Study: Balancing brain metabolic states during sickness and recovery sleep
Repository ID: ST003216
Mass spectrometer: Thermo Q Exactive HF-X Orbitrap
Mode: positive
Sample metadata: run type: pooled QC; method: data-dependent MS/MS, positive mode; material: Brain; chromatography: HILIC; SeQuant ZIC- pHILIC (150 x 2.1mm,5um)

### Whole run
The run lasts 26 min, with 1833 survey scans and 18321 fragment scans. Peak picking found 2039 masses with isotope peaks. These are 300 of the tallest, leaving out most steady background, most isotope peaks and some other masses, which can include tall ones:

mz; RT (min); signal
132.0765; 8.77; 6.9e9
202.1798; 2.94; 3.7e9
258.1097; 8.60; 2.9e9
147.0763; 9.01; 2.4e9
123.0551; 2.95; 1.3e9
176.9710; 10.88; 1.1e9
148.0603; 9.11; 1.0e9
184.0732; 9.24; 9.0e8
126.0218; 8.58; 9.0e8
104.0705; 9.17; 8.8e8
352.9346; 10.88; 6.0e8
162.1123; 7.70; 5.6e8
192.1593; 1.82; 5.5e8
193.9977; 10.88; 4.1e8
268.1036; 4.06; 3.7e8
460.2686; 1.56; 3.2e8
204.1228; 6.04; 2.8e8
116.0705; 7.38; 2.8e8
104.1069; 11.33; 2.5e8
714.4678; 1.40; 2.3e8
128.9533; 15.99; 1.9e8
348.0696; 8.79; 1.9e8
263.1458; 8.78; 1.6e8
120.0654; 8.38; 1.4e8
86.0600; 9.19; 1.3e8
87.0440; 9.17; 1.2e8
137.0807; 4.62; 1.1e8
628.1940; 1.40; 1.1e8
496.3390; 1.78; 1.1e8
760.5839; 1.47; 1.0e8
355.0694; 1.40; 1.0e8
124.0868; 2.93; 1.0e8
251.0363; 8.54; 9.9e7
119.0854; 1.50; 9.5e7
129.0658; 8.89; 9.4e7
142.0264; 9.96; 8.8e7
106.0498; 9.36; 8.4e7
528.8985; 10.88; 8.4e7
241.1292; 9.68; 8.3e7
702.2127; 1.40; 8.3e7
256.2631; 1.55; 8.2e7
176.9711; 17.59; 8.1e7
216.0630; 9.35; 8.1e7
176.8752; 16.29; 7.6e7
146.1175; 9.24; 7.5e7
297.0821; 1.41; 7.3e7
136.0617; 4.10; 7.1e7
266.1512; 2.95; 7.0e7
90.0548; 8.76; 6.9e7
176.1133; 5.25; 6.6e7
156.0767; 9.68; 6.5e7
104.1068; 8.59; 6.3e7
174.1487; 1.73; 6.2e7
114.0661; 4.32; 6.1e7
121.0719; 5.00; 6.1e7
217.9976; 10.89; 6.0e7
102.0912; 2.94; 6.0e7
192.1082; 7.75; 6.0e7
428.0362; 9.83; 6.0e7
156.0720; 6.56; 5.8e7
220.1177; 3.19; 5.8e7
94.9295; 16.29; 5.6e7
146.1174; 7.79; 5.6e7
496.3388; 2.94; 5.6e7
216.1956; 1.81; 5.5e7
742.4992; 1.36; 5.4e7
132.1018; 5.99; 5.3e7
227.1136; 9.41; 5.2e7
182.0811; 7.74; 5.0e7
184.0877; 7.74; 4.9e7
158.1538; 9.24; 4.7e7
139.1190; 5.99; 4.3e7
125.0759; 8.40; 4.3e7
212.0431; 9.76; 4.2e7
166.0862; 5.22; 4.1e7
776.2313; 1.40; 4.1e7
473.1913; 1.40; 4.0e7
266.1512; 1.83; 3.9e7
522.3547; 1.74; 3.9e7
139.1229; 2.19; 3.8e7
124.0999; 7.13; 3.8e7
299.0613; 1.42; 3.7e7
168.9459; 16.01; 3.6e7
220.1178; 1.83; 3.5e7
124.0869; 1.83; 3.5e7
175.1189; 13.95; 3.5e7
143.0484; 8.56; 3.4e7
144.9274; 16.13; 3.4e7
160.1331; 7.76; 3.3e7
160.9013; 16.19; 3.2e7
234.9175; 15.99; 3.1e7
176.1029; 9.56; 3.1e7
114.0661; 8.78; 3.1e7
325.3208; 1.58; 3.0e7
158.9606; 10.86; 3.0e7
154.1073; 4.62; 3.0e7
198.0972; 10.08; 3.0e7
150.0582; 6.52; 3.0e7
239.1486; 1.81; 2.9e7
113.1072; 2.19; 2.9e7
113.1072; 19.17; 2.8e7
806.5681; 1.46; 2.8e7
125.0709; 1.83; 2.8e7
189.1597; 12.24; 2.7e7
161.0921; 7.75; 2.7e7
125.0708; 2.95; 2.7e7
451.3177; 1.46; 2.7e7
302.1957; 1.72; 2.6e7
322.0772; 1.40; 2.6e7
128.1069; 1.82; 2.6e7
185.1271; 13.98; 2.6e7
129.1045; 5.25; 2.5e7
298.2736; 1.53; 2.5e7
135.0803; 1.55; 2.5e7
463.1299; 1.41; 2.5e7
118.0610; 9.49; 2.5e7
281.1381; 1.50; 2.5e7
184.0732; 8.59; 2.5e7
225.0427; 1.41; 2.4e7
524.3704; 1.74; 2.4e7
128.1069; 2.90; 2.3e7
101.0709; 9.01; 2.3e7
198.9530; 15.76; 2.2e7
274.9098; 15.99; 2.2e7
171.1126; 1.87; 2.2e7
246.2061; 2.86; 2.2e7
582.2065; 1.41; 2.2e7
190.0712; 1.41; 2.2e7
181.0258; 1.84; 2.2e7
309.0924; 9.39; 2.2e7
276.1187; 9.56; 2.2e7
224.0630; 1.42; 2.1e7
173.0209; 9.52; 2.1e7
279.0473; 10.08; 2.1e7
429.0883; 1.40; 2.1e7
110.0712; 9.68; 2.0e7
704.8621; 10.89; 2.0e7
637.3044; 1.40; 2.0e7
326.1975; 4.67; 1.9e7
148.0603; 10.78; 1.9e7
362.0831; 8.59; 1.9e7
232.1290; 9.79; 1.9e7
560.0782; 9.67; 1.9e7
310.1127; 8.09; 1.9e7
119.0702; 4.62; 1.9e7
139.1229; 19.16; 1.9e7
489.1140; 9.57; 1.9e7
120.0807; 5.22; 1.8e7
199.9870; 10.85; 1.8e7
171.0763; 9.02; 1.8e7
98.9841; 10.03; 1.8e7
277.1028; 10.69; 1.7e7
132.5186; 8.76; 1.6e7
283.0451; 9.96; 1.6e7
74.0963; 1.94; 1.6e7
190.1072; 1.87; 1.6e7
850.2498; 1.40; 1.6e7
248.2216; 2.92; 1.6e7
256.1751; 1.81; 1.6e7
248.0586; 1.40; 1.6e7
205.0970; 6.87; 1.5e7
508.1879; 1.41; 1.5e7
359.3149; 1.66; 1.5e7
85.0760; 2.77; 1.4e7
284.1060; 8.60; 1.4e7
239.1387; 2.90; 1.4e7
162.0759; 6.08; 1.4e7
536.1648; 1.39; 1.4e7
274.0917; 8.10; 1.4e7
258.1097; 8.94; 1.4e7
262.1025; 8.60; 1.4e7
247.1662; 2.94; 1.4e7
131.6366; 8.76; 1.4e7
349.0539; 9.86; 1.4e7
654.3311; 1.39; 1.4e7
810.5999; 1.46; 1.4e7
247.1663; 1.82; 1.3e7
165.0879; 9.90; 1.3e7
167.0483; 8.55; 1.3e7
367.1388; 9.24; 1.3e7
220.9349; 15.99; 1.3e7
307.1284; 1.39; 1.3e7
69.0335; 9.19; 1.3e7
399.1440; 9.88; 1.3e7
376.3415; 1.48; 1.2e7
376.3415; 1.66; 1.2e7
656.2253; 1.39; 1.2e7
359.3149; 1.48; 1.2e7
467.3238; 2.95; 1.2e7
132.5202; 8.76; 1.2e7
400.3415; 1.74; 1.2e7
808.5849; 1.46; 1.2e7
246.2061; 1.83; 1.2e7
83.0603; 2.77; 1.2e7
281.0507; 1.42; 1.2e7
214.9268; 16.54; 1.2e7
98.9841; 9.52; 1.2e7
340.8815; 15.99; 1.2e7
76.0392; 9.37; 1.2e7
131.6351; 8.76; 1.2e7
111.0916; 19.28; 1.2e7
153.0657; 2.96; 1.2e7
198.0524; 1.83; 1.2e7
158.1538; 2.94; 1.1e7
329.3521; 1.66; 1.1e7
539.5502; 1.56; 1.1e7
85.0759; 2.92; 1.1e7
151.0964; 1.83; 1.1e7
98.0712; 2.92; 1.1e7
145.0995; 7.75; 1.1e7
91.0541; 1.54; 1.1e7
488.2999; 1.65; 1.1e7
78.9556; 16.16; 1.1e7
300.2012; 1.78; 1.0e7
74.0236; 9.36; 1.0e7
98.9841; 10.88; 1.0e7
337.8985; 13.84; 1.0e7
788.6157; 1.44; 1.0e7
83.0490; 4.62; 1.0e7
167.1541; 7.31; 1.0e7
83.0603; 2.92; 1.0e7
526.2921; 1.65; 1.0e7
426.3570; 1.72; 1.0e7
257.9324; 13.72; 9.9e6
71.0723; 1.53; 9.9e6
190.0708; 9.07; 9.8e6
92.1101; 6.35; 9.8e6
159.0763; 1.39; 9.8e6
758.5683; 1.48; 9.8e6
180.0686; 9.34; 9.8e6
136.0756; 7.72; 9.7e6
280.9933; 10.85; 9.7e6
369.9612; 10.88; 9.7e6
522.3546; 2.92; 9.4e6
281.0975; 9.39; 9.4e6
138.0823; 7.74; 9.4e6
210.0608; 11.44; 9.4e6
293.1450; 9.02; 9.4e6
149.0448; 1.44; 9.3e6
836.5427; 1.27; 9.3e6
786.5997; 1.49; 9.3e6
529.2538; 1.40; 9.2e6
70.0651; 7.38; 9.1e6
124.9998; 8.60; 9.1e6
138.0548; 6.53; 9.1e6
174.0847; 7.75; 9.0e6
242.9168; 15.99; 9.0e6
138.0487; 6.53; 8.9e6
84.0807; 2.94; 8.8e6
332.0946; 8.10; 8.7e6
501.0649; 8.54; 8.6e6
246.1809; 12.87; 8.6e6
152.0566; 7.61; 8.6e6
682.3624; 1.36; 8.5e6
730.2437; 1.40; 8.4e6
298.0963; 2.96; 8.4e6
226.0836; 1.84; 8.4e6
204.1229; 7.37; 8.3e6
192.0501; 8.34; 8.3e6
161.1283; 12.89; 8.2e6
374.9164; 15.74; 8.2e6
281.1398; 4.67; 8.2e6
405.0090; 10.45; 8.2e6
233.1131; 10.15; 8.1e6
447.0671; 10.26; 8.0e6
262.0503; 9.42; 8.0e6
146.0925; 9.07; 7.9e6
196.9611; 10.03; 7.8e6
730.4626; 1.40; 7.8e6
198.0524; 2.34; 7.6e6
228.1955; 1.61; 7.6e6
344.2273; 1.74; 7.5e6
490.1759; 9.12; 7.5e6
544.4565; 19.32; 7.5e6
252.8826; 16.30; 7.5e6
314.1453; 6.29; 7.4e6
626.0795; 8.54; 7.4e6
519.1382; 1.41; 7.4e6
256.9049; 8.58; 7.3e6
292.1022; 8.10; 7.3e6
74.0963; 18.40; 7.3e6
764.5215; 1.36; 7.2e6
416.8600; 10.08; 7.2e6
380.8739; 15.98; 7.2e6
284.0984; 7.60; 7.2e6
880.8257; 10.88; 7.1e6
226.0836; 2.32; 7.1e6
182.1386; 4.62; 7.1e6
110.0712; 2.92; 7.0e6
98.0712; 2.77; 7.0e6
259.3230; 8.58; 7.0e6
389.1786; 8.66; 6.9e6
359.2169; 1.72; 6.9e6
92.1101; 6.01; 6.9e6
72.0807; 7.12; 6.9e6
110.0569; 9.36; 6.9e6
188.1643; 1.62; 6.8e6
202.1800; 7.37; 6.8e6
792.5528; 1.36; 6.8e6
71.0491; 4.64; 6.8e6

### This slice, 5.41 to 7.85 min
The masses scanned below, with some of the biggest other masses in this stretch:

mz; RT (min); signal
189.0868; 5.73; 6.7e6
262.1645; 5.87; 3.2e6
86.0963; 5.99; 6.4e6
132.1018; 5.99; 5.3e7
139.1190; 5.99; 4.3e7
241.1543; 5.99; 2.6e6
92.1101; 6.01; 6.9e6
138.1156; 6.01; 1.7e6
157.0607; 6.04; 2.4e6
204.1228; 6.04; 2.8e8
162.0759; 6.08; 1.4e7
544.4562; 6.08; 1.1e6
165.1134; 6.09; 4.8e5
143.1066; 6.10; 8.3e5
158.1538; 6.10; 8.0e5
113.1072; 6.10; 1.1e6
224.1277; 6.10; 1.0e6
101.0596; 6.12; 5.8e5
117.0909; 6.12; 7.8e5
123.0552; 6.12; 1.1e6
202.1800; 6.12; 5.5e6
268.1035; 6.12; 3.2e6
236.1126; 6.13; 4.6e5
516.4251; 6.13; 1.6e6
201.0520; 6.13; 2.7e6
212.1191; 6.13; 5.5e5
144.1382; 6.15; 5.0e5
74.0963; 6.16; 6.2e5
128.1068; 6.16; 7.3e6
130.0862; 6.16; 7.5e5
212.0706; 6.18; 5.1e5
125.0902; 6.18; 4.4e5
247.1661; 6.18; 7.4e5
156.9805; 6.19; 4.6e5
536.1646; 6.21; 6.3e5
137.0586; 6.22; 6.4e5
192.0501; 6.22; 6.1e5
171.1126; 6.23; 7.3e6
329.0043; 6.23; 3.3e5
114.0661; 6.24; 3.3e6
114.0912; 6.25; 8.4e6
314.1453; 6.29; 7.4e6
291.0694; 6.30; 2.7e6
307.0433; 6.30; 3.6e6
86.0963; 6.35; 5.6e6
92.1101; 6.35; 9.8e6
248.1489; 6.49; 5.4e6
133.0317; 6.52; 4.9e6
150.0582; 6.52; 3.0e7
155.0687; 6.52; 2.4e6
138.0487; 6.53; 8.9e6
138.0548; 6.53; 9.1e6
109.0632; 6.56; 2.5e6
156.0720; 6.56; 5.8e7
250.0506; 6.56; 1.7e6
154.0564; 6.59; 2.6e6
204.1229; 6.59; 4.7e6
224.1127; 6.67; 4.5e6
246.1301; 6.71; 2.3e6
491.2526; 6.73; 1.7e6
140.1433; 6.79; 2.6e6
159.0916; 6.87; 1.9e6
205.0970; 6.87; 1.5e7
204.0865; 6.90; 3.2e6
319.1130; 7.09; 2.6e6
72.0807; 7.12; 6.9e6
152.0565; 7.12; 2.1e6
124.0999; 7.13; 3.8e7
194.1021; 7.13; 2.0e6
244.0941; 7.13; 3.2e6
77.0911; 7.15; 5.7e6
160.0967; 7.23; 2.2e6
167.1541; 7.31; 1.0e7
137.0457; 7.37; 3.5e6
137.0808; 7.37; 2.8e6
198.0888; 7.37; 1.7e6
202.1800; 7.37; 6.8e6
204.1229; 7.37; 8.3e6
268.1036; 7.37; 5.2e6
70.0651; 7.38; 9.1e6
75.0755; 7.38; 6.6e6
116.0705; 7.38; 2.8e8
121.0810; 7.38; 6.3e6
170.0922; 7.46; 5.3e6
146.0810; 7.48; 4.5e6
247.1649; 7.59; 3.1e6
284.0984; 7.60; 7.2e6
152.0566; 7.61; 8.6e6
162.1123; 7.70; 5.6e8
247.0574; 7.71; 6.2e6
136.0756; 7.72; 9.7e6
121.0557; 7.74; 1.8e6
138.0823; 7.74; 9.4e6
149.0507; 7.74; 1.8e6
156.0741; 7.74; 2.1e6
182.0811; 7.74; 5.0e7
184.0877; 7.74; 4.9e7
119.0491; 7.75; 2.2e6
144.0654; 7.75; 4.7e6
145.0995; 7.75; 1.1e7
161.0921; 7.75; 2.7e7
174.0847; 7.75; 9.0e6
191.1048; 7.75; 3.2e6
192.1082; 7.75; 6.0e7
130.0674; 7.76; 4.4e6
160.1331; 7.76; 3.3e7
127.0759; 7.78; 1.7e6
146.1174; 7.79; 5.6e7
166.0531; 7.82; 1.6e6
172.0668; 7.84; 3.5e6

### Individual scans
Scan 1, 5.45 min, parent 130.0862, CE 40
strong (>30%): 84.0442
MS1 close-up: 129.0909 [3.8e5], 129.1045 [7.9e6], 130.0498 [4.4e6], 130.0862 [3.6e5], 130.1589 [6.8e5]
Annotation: Likely formula C6H11NO2 ([M+H]+, ion C6H12NO2+). Confidence 0.91. Likely class: Carboxylic acids and derivatives.
Ranked candidates for C6H11NO2 [M+H]+: Pipecolic acid, O=C(O)C1CCCCN1: 0.32 | something else: 0.68
Assigned peaks: 84.0442 C4H6NO+ loss of C2H6O

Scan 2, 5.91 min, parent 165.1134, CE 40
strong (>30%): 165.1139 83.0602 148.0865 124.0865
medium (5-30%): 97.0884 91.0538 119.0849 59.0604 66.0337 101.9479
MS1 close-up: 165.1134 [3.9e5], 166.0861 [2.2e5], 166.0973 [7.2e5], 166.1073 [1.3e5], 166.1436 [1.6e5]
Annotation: Ion formula C8H13N4+; adduct and structure open. Confidence 1.00.
Assigned peaks: 165.1139 precursor | 148.0865 C8H10N3+ loss of NH3 | 124.0865 C6H10N3+ loss of C2H3N | 83.0602 C4H7N2+ loss of C4H6N2 | 66.0337 C4H4N+ loss of C4H9N3 | 59.0604 C2H7N2+ loss of C6H6N2

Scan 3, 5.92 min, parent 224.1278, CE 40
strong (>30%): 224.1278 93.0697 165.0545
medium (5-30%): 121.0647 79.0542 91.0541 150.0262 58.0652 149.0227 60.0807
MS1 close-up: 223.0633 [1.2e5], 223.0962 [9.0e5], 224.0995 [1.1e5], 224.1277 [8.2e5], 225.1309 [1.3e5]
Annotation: Ion formula C12H18NO3+; adduct and structure open. Confidence 1.00.
Ranked candidates for C12H18NO3 [M]+: tyrosine betaine, C[N+](C)(C)C(Cc1ccc(O)cc1)C(=O)O: 0.10 | C[N+](C)(C)CC(OC(=O)O)c1ccccc1 (in silico): 0.05 | something else: 0.85
Assigned peaks: 224.1278 precursor | 165.0545 C9H9O3+ loss of C3H9N | 121.0647 C8H9O+ loss of C4H9NO2 | 93.0697 C7H9+ loss of C5H9NO3 | 91.0541 C7H7+ loss of C5H11NO3 | 79.0542 C6H7+ loss of C6H11NO3 | 60.0807 C3H10N+ loss of C9H8O3 | 58.0652 C3H8N+ loss of C9H10O3

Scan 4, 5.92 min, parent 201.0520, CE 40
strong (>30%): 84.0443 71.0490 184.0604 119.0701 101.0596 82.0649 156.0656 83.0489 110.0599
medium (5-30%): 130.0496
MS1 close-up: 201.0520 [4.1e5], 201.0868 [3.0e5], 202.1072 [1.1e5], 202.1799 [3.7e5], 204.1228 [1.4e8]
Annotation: Tentative composition C5H14O6P+. The call may need more than this one scan. Much of the strong signal is not assigned to this ion. The spectrum may be mixed.

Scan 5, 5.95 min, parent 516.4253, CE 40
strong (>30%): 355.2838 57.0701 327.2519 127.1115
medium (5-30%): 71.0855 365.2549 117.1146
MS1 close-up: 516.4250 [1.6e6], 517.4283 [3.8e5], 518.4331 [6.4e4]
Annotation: Ion formula C29H58NO6+; adduct and structure open. Confidence 1.00. Likely class: Glycerolipids.
Assigned peaks: 355.2838 C21H39O4+ loss of C8H19NO2 | 327.2519 C19H35O4+ loss of C10H23NO2 | 127.1115 C8H15O+ | 71.0855 C5H11+ | 57.0701 C4H9+

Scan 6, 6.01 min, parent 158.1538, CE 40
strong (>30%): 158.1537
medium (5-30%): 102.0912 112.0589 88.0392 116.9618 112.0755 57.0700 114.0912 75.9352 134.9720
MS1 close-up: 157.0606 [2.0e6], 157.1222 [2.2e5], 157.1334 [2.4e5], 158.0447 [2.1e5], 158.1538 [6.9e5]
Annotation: Tentative composition C9H20NO+. The spectrum may be mixed.

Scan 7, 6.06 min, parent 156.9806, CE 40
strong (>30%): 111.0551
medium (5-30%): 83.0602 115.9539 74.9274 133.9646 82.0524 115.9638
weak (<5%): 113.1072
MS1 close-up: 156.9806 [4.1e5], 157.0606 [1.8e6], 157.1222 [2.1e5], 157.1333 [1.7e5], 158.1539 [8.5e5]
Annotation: No annotation. The spectrum may be mixed.

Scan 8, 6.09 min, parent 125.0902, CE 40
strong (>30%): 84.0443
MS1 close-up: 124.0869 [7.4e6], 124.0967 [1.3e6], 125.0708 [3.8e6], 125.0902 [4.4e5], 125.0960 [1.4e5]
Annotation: Tentative composition C6H10N3+. What was isolated is the M+1 isotope of that ion. The spectrum may be mixed.

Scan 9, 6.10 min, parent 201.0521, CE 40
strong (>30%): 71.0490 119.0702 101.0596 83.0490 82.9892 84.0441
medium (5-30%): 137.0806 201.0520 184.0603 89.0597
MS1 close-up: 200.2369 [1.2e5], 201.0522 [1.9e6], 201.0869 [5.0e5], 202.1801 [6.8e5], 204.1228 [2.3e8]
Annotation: Likely OCC(CO)(CO)COP(O)O (C5H13O6P, [M+H]+). Confidence 0.71.
Ranked candidates for C5H13O6P [M+H]+: OCC(CO)(CO)COP(O)O: 0.71 | something else: 0.29
Assigned peaks: 201.0520 precursor | 119.0702 C5H11O3+ (*CC(CO)(CO)CO) | 101.0596 C5H9O2+ | 89.0597 C4H9O2+ loss of CH5O4P | 83.0490 C5H7O+ | 82.9892 H4O3P+ loss of C5H10O3 | 71.0490 C4H7O+

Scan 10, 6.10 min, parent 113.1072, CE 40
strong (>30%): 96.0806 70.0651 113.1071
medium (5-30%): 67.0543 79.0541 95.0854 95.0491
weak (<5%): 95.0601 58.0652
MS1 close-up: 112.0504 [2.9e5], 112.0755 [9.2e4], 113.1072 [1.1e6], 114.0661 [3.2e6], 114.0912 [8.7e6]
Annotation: Ion formula C6H13N2+; adduct and structure open. Confidence 1.00.
Assigned peaks: 113.1071 precursor | 96.0806 C6H10N+ loss of NH3 | 70.0651 C4H8N+ loss of C2H5N | 67.0543 C5H7+ loss of CH6N2 | 58.0652 C3H8N+ loss of C3H5N

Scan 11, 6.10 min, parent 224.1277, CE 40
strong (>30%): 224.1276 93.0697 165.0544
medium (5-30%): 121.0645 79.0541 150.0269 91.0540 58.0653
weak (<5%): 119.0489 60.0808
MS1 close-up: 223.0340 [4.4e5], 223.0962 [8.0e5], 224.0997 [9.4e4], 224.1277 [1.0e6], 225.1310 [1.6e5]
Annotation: Ion formula C12H18NO3+; adduct and structure open. Confidence 1.00.
Ranked candidates for C12H18NO3 [M]+: tyrosine betaine, C[N+](C)(C)C(Cc1ccc(O)cc1)C(=O)O: 0.10 | C[N+](C)(C)CC(OC(=O)O)c1ccccc1 (in silico): 0.05 | something else: 0.85
Assigned peaks: 224.1276 precursor | 165.0544 C9H9O3+ loss of C3H9N | 121.0645 C8H9O+ loss of C4H9NO2 | 119.0489 C8H7O+ loss of C4H11NO2 | 93.0697 C7H9+ loss of C5H9NO3 | 91.0540 C7H7+ loss of C5H11NO3 | 79.0541 C6H7+ loss of C6H11NO3 | 60.0808 C3H10N+ loss of C9H8O3 | 58.0653 C3H8N+ loss of C9H10O3

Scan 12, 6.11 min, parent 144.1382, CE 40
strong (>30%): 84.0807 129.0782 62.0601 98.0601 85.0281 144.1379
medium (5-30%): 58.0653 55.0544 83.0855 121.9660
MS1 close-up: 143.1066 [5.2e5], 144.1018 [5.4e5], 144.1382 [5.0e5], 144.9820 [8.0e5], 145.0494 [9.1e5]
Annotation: Likely formula C8H17NO ([M+H]+, ion C8H18NO+). Confidence 0.71. Likely class: Organonitrogen compounds. The spectrum may be mixed.
Ranked candidates for C8H17NO [M+H]+: 2-(cyclohexylamino)ethanol, OCCNC1CCCCC1: 0.40 | 2-(hex-2-enylamino)ethanol, CCCC=CCNCCO: 0.08 | something else: 0.52
Assigned peaks: 144.1379 precursor | 84.0807 C5H10N+ loss of C3H8O | 83.0855 C6H11+ loss of C2H7NO | 62.0601 C2H8NO+ loss of C6H10 | 58.0653 C3H8N+ loss of C5H10O | 55.0544 C4H7+ loss of C4H11NO

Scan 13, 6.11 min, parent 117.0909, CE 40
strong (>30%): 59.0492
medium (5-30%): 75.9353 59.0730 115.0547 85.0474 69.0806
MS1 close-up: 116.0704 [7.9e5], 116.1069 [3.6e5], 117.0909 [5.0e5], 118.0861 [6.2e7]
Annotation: Possibly a dimer of the ion at 59.0492. By mass alone: 59.0492 C3H7O+.

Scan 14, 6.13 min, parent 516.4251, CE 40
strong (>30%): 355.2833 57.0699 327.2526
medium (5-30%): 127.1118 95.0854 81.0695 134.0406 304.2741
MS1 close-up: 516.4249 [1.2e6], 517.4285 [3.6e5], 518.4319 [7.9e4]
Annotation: Ion formula C29H58NO6+; adduct and structure open. Confidence 1.00. Likely class: Glycerolipids.
Assigned peaks: 355.2833 C21H39O4+ loss of C8H19NO2 | 327.2526 C19H35O4+ loss of C10H23NO2 | 127.1118 C8H15O+ | 95.0854 C7H11+ | 81.0695 C6H9+ | 57.0699 C4H9+

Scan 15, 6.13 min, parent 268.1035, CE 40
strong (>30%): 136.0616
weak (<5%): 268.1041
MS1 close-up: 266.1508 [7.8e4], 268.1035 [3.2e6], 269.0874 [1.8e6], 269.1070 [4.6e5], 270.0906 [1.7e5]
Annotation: Ion formula C10H14N5O4+; adduct and structure open. Confidence 0.92.
Ranked candidates for C10H13N5O4 [M+H]+: 2-(hydroxymethyl)-5-(2-imino-1H-purin-9-yl)oxolane-3,4-diol, N=c1nc2c(c[nH]1)ncn2C1OC(CO)C(O)C1O: 0.14 | Adenosine, Nc1ncnc2c1ncn2C1OC(CO)C(O)C1O: 0.09 | 2-(6-aminopurin-9-yl)-5-methoxyoxolane-3,4-diol, COC1OC(n2cnc3c(N)ncnc32)C(O)C1O: 0.07 | 2-(hydroxymethyl)-5-(6-imino-7H-purin-1-yl)oxolane-3,4-diol, N=c1c2[nH]cnc2ncn1C1OC(CO)C(O)C1O: 0.03 | something else: 0.67
Assigned peaks: 268.1041 precursor | 136.0616 C5H6N5+ loss of C5H8O4

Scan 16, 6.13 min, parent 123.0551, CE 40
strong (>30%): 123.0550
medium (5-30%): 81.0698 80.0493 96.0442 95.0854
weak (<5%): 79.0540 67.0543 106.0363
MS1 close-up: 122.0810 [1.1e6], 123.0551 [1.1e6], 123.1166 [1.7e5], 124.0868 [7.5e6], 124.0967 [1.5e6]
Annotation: Ion formula C6H7N2O+; adduct and structure open.

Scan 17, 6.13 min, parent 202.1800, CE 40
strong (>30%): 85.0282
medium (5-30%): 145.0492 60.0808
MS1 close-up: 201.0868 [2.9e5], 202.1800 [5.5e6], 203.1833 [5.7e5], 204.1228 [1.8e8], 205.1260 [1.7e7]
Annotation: Tentative composition C11H24NO2+. Confidence 0.60.
Assigned peaks: 85.0282 C4H5O2+ | 60.0808 C3H10N+ loss of C8H14O2

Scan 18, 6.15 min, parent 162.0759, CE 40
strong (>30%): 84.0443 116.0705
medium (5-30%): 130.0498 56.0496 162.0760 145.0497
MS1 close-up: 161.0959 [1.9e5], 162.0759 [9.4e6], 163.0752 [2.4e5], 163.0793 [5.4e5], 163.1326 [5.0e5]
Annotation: Glutamic acid gamma methyl ester, C6H11NO4, [M+H]+, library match (level 2). SMILES COC(=O)CCC(N)C(=O)O.
Assigned peaks: 162.0760 precursor | 145.0497 C6H9O4+ loss of NH3 | 130.0498 C5H8NO3+ loss of CH4O | 116.0705 C5H10NO2+ loss of CH2O2 | 84.0443 C4H6NO+ loss of C2H6O3 | 56.0496 C3H6N+ loss of C3H6O4

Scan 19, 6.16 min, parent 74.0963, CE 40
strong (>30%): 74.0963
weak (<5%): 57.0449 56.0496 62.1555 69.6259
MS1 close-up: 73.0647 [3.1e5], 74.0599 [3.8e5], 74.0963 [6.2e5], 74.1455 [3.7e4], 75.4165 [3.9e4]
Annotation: Tentative composition C4H12N+.

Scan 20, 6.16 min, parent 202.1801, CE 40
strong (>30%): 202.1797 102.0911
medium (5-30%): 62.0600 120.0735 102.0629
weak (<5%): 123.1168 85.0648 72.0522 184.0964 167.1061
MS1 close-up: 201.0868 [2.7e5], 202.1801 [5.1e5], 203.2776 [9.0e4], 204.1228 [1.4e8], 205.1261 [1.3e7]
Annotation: Ion formula C11H24NO2+; adduct and structure open. Confidence 0.99.
Ranked candidates for C11H23NO2 [M+H]+: 4-Hydroxy-1-(2-hydroxyethyl)-2,2,6,6-tetramethylpiperidine, CC1(C)CC(O)CC(C)(C)N1CCO: 0.25 | something else: 0.75
Assigned peaks: 202.1797 precursor | 123.1168 C9H15+ | 102.0911 C5H12NO+ loss of C6H12O | 85.0648 C5H9O+ loss of C6H15NO | 62.0600 C2H8NO+ loss of C9H16O

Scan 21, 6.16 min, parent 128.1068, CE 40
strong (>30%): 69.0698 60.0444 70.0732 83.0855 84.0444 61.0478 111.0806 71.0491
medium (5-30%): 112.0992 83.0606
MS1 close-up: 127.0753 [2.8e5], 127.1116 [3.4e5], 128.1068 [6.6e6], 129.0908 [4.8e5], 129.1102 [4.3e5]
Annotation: Likely formula C7H13NO ([M+H]+, ion C7H14NO+). Confidence 0.74.
Assigned peaks: 111.0806 C7H11O+ loss of NH3 | 84.0444 C4H6NO+ loss of C3H8 | 83.0855 C6H11+ loss of CH3NO | 71.0491 C4H7O+ loss of C3H7N | 69.0698 C5H9+ loss of C2H5NO | 60.0444 C2H6NO+ loss of C5H8

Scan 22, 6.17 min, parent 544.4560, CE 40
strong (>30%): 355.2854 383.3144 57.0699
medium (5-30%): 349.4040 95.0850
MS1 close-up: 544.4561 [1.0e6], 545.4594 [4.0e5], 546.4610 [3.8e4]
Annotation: Ion formula C31H62NO6+; adduct and structure open.

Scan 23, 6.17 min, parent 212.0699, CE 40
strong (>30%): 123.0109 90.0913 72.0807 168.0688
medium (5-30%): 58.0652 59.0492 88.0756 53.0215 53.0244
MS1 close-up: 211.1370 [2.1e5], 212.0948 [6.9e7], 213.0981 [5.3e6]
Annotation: By mass alone: 90.0913 C4H12NO+, 88.0756 C4H10NO+, 72.0807 C4H10N+, 59.0492 C3H7O+, 58.0652 C3H8N+. The spectrum may be mixed.

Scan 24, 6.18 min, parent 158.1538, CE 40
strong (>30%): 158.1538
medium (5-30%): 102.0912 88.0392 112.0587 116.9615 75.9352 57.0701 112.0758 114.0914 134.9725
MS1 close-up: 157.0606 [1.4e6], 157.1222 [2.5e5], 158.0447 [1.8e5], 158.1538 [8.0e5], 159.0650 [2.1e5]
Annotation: Tentative composition C9H20NO+.

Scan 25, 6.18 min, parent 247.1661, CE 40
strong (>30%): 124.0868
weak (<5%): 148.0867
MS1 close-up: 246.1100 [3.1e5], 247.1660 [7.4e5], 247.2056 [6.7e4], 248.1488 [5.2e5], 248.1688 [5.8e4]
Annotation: Tentative composition C12H19N6+. Confidence 0.74.
Assigned peaks: 148.0867 C8H10N3+ loss of C4H9N3 | 124.0868 C6H10N3+ loss of C6H9N3

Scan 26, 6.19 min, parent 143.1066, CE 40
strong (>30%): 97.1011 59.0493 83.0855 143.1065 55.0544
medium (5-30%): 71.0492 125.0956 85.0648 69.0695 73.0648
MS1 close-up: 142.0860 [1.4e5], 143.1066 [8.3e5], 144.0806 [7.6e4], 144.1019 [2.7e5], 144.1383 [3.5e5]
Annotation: Likely formula C8H14O2 ([M+H]+, ion C8H15O2+). Confidence 0.73.
Assigned peaks: 143.1065 precursor | 125.0956 C8H13O+ loss of H2O | 97.1011 C7H13+ loss of CH2O2 | 85.0648 C5H9O+ loss of C3H6O | 83.0855 C6H11+ loss of C2H4O2 | 73.0648 C4H9O+ loss of C4H6O | 71.0492 C4H7O+ loss of C4H8O | 69.0695 C5H9+ loss of C3H6O2 | 59.0493 C3H7O+ loss of C5H8O | 55.0544 C4H7+ loss of C4H8O2

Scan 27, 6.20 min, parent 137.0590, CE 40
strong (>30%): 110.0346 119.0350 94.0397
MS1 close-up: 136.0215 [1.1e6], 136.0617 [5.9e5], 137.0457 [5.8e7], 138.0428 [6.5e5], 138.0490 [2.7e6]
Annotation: Likely formula C8H8O2 ([M+H]+, ion C8H9O2+). The spectrum may be mixed.

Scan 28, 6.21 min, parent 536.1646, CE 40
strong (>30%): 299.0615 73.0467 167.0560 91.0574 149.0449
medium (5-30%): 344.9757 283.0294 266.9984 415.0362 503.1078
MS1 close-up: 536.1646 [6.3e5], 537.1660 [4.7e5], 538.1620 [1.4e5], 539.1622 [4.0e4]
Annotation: Reads as siloxane background ion. Confidence 0.95.

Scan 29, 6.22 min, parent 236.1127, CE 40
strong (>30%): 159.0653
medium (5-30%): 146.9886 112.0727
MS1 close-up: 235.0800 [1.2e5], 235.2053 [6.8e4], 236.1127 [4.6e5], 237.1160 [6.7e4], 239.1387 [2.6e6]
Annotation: [M+NH4]+ of C9H14O6; a weak lead is triacetin, CC(=O)OCC(COC(C)=O)OC(C)=O or something close to it. Confidence 0.52.
Ranked candidates for C9H14O6 [M+NH4]+: triacetin, CC(=O)OCC(COC(C)=O)OC(C)=O: 0.48 | something else: 0.52
Assigned peaks: 159.0653 C7H11O4+ loss of C2H7NO2

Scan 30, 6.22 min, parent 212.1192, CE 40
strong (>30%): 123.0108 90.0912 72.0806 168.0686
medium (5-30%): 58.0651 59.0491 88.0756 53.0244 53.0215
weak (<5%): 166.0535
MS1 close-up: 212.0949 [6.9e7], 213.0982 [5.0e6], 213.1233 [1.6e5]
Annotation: By mass alone: 72.0806 C4H10N+, 58.0651 C3H8N+. The spectrum may be mixed.

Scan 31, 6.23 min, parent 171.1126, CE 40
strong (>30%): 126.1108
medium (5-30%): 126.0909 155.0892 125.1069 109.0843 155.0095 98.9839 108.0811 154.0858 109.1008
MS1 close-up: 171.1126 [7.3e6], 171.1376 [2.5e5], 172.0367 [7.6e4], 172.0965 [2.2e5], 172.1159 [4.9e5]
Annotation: Likely formula C8H14N2O2 ([M+H]+, ion C8H15N2O2+). Much of the strong signal is not assigned to this ion.

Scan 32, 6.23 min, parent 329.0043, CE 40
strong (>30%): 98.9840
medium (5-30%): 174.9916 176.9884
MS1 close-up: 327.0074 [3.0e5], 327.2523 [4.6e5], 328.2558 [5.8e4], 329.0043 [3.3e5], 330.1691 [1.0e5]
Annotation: Tentative composition C9H19Cl3O4P+. What was isolated is the M+2 isotope of that ion. Confidence 0.54.

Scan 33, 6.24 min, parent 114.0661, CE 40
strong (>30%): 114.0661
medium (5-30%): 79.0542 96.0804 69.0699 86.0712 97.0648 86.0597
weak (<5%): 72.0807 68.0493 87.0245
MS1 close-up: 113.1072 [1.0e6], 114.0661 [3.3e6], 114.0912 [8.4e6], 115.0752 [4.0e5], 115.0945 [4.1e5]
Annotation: Tentative composition C4H8N3O+. The call may need more than this one scan. The spectrum may be mixed.

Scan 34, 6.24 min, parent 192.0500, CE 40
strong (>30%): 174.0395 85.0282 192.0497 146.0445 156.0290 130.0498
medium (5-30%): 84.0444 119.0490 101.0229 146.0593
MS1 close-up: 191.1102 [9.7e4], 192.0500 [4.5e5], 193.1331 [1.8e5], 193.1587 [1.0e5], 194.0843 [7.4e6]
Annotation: Ion formula C6H10NO6+; adduct and structure open. Confidence 1.00.
Assigned peaks: 192.0497 precursor | 174.0395 C6H8NO5+ loss of H2O | 156.0290 C6H6NO4+ loss of 2 H2O | 146.0445 C5H8NO4+ loss of CH2O2 | 130.0498 C5H8NO3+ loss of CH2O3 | 101.0229 C4H5O3+ loss of C2H5NO3 | 85.0282 C4H5O2+ loss of C2H5NO4 | 84.0444 C4H6NO+ loss of C2H4O5

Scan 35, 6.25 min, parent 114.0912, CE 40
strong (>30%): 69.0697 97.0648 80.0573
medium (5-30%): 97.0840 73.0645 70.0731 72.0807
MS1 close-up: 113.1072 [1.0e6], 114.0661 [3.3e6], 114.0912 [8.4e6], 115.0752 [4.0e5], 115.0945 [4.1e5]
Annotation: Likely formula C6H11NO ([M+H]+, ion C6H12NO+). Confidence 0.86.
Assigned peaks: 97.0648 C6H9O+ loss of NH3 | 73.0645 C4H9O+ loss of C2H3N | 72.0807 C4H10N+ loss of C2H2O | 69.0697 C5H9+ loss of CH3NO

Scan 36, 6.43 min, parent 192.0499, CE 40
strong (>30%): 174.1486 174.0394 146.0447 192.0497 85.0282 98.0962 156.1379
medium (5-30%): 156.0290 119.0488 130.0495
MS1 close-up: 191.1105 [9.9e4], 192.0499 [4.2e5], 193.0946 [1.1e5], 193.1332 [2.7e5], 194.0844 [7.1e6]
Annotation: Likely formula C6H9NO6 ([M+H]+, ion C6H10NO6+). Confidence 0.75.
Ranked candidates for C6H9NO6 [M+H]+: Carboxyglutamic acid, NC(CC(C(=O)O)C(=O)O)C(=O)O: 0.05 | 3,4,5-trihydroxy-6-oxopiperidine-2-carboxylic acid, O=C1NC(C(=O)O)C(O)C(O)C1O: 0.05 | something else: 0.90
Assigned peaks: 192.0497 precursor | 174.0394 C6H8NO5+ loss of H2O | 156.0290 C6H6NO4+ loss of 2 H2O | 146.0447 C5H8NO4+ loss of CH2O2 | 130.0495 C5H8NO3+ loss of CH2O3 | 85.0282 C4H5O2+ loss of C2H5NO4

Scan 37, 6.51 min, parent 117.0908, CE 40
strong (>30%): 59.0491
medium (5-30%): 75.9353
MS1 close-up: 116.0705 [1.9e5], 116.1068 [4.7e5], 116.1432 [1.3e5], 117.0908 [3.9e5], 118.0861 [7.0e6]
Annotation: Ion formula C6H13O2+; adduct and structure open. Confidence 0.99.
Assigned peaks: 59.0491 C3H7O+ loss of C3H6O

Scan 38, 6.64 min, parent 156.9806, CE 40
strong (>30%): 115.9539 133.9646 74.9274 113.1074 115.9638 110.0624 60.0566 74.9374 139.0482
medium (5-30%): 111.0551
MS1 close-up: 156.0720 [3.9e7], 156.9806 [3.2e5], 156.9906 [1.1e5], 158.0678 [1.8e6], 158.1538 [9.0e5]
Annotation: No annotation. The spectrum may be mixed.

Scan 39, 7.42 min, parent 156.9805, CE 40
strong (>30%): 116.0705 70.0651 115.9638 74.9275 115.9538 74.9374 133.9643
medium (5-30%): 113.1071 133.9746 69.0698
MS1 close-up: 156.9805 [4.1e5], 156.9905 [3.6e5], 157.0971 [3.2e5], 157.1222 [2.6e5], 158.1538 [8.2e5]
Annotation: Unknown. The spectrum may be mixed.

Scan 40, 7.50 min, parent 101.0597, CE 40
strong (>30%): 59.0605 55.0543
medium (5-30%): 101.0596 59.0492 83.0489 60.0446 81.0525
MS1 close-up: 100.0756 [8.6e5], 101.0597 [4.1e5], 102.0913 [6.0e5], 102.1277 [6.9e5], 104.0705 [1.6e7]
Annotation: Ion formula C5H9O2+; adduct and structure open. Possibly formed in the source. The spectrum may be mixed.

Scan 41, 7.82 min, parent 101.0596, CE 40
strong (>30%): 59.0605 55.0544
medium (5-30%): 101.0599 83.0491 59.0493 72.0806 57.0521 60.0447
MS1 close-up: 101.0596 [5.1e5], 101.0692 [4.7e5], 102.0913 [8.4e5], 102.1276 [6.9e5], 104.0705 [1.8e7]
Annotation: Precursor loses CH2O2 to 55.0544. By mass alone: 83.0491 C5H7O+, 60.0447 C2H6NO+, 59.0605 C2H7N2+, 59.0493 C3H7O+, 55.0544 C4H7+. The spectrum may be mixed.

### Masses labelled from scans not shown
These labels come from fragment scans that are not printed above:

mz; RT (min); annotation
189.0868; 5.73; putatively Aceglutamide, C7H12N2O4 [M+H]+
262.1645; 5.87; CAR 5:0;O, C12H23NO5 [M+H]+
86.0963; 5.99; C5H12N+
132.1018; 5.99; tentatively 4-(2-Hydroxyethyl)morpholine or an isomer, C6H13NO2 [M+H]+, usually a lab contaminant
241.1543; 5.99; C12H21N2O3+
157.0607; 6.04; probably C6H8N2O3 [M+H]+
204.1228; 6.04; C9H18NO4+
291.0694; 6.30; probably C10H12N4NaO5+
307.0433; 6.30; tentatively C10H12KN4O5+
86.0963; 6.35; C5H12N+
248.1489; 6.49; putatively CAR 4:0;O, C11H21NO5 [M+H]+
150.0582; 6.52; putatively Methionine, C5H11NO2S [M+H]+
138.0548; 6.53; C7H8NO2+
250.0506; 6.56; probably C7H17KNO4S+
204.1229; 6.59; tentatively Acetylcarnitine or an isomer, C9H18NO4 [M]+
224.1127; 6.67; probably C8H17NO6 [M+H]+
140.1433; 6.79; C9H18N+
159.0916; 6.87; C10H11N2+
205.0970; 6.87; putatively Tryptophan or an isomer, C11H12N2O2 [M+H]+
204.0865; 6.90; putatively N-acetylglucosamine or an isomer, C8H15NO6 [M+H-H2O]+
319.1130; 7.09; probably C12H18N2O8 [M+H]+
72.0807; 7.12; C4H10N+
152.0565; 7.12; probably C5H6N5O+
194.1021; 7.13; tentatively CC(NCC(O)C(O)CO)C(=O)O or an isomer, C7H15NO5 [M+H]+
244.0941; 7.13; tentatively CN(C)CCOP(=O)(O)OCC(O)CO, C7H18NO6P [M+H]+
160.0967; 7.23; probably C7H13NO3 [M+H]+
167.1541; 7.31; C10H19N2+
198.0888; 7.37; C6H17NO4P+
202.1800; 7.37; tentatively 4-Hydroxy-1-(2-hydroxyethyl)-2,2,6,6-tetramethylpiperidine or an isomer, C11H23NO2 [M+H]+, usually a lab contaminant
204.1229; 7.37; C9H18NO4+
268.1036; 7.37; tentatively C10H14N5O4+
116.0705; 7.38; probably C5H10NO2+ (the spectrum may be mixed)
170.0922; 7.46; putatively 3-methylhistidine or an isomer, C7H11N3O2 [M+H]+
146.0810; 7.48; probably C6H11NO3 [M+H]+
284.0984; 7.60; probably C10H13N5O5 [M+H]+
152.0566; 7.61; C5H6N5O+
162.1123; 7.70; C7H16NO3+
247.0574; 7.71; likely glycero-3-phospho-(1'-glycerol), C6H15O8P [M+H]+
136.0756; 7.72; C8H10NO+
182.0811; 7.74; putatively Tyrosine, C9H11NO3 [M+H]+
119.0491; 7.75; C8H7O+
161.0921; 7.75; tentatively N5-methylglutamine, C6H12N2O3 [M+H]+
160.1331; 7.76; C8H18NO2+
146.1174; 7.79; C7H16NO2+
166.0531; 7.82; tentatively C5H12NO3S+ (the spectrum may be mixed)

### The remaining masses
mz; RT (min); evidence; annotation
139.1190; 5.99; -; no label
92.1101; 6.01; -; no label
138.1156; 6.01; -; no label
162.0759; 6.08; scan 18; putatively Glutamic acid gamma methyl ester, C6H11NO4 [M+H]+
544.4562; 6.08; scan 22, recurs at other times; probably C31H62NO6+ (perhaps background, or a peak's tail)
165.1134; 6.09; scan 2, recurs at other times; C8H13N4+ (perhaps background, or a peak's tail)
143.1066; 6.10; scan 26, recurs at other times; probably C8H14O2 [M+H]+ (perhaps background, or a peak's tail)
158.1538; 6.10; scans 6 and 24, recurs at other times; tentatively C9H20NO+ (the spectrum may be mixed) (perhaps background, or a peak's tail)
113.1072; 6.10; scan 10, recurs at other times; C6H13N2+ (perhaps background, or a peak's tail)
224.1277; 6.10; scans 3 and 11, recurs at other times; C12H18NO3+ (perhaps background, or a peak's tail)
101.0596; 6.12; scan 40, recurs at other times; probably C5H9O2+ (the spectrum may be mixed) (perhaps background, or a peak's tail)
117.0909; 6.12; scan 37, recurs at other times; C6H13O2+ (perhaps background, or a peak's tail)
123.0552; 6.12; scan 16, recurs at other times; probably C6H7N2O+ (perhaps background, or a peak's tail)
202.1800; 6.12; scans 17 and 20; tentatively C11H24NO2+
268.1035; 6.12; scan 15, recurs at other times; C10H14N5O4+ (perhaps background, or a peak's tail)
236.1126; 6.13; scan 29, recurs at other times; tentatively triacetin or an isomer, C9H14O6 [M+NH4]+ (perhaps background, or a peak's tail)
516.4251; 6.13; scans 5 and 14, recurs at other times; C29H58NO6+ (perhaps background, or a peak's tail)
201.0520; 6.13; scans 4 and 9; likely OCC(CO)(CO)COP(O)O, C5H13O6P [M+H]+, usually a lab contaminant
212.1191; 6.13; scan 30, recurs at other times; no label (perhaps background, or a peak's tail)
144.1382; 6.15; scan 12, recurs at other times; probably C8H17NO [M+H]+ (the spectrum may be mixed) (perhaps background, or a peak's tail)
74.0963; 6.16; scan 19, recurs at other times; tentatively C4H12N+ (perhaps background, or a peak's tail)
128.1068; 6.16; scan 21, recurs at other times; probably C7H13NO [M+H]+ (perhaps background, or a peak's tail)
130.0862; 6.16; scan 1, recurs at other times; probably C6H11NO2 [M+H]+ (perhaps background, or a peak's tail)
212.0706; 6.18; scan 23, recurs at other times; no label (perhaps background, or a peak's tail)
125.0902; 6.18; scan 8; perhaps an isotope peak of C6H10N3+
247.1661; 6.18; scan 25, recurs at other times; tentatively C12H19N6+ (perhaps background, or a peak's tail)
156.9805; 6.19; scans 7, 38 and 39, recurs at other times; no label (perhaps background, or a peak's tail)
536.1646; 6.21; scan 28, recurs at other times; probably a siloxane background ion (perhaps background, or a peak's tail)
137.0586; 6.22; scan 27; probably C8H8O2 [M+H]+ (the spectrum may be mixed)
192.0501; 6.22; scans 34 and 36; probably C6H9NO6 [M+H]+
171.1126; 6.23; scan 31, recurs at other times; probably C8H14N2O2 [M+H]+ (the spectrum may be mixed) (perhaps background, or a peak's tail)
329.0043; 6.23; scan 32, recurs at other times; perhaps an isotope peak of C9H19Cl3O4P+ (perhaps background, or a peak's tail)
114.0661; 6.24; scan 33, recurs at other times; tentatively C4H8N3O+ (the spectrum may be mixed) (perhaps background, or a peak's tail)
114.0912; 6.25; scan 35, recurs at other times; probably C6H11NO [M+H]+ (perhaps background, or a peak's tail)
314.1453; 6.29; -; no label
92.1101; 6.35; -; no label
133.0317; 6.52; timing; probably [M+H-NH3]+ of the molecule that gives 150.0582 (putatively Methionine)
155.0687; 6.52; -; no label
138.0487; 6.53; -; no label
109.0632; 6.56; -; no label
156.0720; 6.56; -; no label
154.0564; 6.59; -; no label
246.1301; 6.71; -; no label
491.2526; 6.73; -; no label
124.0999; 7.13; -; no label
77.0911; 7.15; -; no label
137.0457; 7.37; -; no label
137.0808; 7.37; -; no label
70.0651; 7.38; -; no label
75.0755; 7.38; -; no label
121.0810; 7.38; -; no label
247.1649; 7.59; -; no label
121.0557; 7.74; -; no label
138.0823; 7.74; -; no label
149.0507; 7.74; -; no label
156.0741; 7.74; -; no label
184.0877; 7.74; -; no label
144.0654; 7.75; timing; probably [M+H-NH3]+ of the molecule that gives 161.0921 (tentatively N5-methylglutamine)
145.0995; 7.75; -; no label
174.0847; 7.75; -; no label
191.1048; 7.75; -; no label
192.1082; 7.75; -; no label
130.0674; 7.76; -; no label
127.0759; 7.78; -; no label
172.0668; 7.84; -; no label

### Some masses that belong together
- At 6.52 min, 2 masses probably come from one molecule, putatively Methionine (C5H11NO2S): 150.0582 [M+H]+ and 133.0317 [M+H-NH3]+.
- At 7.75 min, 2 masses probably come from one molecule, tentatively N5-methylglutamine (C6H12N2O3): 161.0921 [M+H]+ and 144.0654 [M+H-NH3]+.